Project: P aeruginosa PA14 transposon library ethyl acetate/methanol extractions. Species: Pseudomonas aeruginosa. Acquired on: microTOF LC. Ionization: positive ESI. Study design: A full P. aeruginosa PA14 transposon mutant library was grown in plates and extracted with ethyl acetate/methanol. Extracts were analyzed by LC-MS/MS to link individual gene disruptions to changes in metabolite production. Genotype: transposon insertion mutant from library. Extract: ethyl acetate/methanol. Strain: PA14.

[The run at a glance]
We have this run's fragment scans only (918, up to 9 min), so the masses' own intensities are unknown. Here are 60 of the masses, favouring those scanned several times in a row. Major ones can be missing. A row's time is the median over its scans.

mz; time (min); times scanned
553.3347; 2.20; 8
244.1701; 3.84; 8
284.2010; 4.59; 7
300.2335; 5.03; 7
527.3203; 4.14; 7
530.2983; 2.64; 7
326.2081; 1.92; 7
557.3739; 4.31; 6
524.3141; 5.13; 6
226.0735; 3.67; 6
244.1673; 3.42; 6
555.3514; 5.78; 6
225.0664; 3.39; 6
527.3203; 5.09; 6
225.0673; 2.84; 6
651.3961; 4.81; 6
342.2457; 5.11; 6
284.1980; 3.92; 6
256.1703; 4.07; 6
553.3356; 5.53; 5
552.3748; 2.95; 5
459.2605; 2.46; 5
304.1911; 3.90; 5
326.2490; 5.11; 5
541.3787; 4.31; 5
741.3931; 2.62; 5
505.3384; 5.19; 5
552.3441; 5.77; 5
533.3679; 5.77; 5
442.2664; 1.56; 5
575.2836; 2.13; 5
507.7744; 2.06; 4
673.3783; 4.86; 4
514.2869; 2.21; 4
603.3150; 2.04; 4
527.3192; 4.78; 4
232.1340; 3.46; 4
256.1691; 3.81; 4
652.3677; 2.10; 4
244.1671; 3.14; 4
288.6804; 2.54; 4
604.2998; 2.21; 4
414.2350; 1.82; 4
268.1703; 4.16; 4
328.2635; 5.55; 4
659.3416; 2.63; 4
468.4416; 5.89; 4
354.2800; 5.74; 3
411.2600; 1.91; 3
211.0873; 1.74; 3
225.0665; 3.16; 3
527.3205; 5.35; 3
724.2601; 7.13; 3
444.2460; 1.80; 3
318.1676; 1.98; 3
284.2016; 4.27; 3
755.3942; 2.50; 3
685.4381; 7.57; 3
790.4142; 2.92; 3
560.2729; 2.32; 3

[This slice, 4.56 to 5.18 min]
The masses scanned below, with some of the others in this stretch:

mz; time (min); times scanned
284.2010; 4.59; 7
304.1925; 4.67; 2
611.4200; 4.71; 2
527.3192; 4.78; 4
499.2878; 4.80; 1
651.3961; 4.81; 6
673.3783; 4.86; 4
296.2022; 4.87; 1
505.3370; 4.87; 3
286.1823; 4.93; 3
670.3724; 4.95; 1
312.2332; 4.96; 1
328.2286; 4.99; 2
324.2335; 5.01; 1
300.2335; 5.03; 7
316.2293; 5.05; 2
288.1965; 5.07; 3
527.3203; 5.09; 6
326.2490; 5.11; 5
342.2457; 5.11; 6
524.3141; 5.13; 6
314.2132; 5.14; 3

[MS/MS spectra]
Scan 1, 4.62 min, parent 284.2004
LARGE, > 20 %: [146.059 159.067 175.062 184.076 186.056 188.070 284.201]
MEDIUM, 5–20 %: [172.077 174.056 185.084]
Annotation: Probably not a sample metabolite as such: calcium adduct ion, CaC13H30N3O+. (p = 0.91)

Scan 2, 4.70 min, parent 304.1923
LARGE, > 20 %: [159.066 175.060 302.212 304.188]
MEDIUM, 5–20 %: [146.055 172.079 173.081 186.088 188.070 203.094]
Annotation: Ion formula C18H26NO3+; adduct and structure open. Much of the strong signal is not assigned to this ion.

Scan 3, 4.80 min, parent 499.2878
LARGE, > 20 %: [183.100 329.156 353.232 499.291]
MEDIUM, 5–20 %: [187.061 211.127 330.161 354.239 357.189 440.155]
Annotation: Tentative composition C24H44NaO9+. (p = 0.67).
Chance of each structure for C24H44O9 [M+Na]+: CCCCCCCC(CC(=O)O)OC(=O)CC(CCCCC)OC1OC(C)C(O)C(O)C1O: 0.09 | CCCCCCCCCCCC(CC(=O)OC(C)CC(=O)O)OC1OC(C)C(O)C(O)C1O: 0.05 | something else: 0.86
Peak formulas, by exact mass: m/z 187.061 C8H11O5+ | m/z 499.291 C24H44NaO9+ precursor

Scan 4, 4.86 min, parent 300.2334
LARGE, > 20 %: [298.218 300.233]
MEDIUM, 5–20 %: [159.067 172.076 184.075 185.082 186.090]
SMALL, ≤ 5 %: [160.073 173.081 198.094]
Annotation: Ion formula C20H30NO+; adduct and structure open.

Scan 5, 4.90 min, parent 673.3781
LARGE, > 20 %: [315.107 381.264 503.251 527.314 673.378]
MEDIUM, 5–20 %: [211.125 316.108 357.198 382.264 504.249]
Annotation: Tentative composition C32H58NaO13+. (p = 0.69).
Chance of each structure for C32H58O13 [M+Na]+: Rha-Rha-C10-C10, CCCCCCCC(CC(=O)O)OC(=O)CC(CCCCCCC)OC1OC(C)C(O)C(O)C1OC1OC(C)C(O)C(O)C1O: 0.38 | CCCCCCCC(CC(=O)O)OC(=O)CC(CCCCCCC)OC1OC(C)C(O)C(OC2OC(C)C(O)C(O)C2O)C1O: 0.11 | CCCCCC(C)C(CC(=O)O)OC(=O)CC(OC1OC(C)C(O)C(O)C1OC1OC(C)C(O)C(O)C1O)C(C)CCCCC: 0.07 | something else: 0.44
Peak formulas, by exact mass: m/z 527.314 C26H48NaO9+ | m/z 673.378 C32H58NaO13+ precursor

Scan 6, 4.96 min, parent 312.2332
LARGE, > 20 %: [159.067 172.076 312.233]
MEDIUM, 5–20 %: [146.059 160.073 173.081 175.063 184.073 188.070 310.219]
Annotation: C21H30NO+; most likely C21H29NO as [M+H]+. No structure assigned. This scan alone may not settle the call. (p = 0.88).
Chance of each structure for C21H29NO [M+H]+: 2-(3'-(2'-hexylcyclopropyl)propyl)-4-hydroxyquinoline, CCCCCCC1CC1CCCc1cc(=O)c2ccccc2[nH]1: 0.08 | CCCCCCCCCC=CCc1cc(=O)c2ccccc2[nH]1 (in silico): 0.07 | something else: 0.85
Peak formulas, by exact mass: m/z 146.059 C9H8NO+ | m/z 172.076 C11H10NO+ | m/z 312.233 C21H30NO+ precursor

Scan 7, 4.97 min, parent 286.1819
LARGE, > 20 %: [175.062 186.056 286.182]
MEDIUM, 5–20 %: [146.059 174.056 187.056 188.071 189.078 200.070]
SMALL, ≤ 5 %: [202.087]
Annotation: Probably not a sample metabolite as such: calcium adduct ion, CaC17H28N+. (p = 0.81)

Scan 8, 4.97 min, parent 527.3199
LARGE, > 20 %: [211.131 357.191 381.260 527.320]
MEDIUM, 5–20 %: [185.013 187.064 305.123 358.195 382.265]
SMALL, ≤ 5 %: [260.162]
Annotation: [M+Na]+ of C26H48O9; probably Rha-C10-C10, CCCCCCCC(CC(=O)O)OC(=O)CC(CCCCCCC)OC1OC(C)C(O)C(O)C1O or a near isomer. (p = 0.76).
Peak formulas, by exact mass: m/z 381.260 C20H38NaO5+ | m/z 527.320 C26H48NaO9+ precursor

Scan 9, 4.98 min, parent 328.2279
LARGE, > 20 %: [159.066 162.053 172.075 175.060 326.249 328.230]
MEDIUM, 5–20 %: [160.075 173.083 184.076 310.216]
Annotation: C21H30NO2+; most likely C21H29NO2 as [M+H]+. No structure assigned. (p = 0.80).
Chance of each structure for C21H29NO2 [M+H]+: 1-hydroxy-3-methyl-2-[(E)-undec-2-enyl]quinolin-4-one, CCCCCCCCC=CCc1c(C)c(=O)c2ccccc2n1O: 0.12 | CCCCCCC=CCCCCc1cc(O)c2ccccc2[n+]1[O-] (in silico): 0.10 | something else: 0.78
Peak formulas, by exact mass: m/z 160.075 C10H10NO+ | m/z 162.053 C9H8NO2+ | m/z 172.075 C11H10NO+ | m/z 184.076 C12H10NO+ | m/z 310.216 C21H28NO+ (H2O lost) | m/z 328.230 C21H30NO2+ precursor

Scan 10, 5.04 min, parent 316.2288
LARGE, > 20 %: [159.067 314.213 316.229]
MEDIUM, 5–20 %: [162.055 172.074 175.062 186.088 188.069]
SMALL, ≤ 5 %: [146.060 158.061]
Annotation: C20H30NO2+; most likely C20H29NO2 as [M+H]+. No structure assigned. (p = 0.99).
Chance of each structure for C20H29NO2 [M+H]+: 1-hydroxy-2-undecylquinolin-4-one, CCCCCCCCCCCc1cc(=O)c2ccccc2n1O: 0.46 | 3-hydroxy-2-undecyl-1H-quinolin-4-one, CCCCCCCCCCCc1[nH]c2ccccc2c(=O)c1O: 0.06 | 2-decyl-1-hydroxy-3-methylquinolin-4-one, CCCCCCCCCCc1c(C)c(=O)c2ccccc2n1O: 0.04 | something else: 0.44
Peak formulas, by exact mass: m/z 146.060 C9H8NO+ | m/z 158.061 C10H8NO+ | m/z 162.055 C9H8NO2+ | m/z 172.074 C11H10NO+ | m/z 188.069 C11H10NO2+ | m/z 316.229 C20H30NO2+ precursor

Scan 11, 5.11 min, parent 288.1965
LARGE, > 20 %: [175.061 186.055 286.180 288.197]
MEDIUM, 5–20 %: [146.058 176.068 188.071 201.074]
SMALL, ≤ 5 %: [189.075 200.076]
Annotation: Ion formula C18H26NO2+; adduct and structure open.

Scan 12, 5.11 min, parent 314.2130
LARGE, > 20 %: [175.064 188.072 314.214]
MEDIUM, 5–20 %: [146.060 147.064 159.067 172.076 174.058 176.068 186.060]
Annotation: C20H28NO2+; most likely C20H27NO2 as [M+H]+. No structure assigned. (p = 0.89).
Chance of each structure for C20H27NO2 [M+H]+: 1-hydroxy-2-[(Z)-undec-4-enyl]quinolin-4-one, CCCCCCC=CCCCc1cc(=O)c2ccccc2n1O: 0.21 | CCCCCCC=CCCCc1[nH]c2ccccc2c(=O)c1O (in silico): 0.03 | something else: 0.76
Peak formulas, by exact mass: m/z 146.060 C9H8NO+ | m/z 172.076 C11H10NO+ | m/z 188.072 C11H10NO2+

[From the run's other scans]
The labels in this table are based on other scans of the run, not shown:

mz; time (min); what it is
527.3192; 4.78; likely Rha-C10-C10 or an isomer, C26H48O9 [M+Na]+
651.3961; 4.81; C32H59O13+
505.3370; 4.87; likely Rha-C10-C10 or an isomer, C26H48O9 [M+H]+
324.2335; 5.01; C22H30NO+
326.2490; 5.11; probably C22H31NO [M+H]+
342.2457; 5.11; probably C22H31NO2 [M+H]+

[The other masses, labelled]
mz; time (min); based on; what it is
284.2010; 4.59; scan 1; probably a calcium adduct ion
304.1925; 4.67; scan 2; probably C18H26NO3+ (the spectrum may be mixed)
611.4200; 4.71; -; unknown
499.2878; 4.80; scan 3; tentatively C24H44NaO9+
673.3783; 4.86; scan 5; tentatively C32H58NaO13+
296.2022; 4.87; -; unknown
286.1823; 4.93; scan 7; probably a calcium adduct ion
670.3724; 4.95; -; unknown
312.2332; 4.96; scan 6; probably C21H29NO [M+H]+
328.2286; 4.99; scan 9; probably C21H29NO2 [M+H]+
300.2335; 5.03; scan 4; probably C20H30NO+
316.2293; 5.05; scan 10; probably C20H29NO2 [M+H]+
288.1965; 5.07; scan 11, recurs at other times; probably C18H26NO2+ (perhaps background, or a peak's tail)
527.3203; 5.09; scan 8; likely Rha-C10-C10 or an isomer, C26H48O9 [M+Na]+
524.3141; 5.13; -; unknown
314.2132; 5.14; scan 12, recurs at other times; probably C20H27NO2 [M+H]+ (perhaps background, or a peak's tail)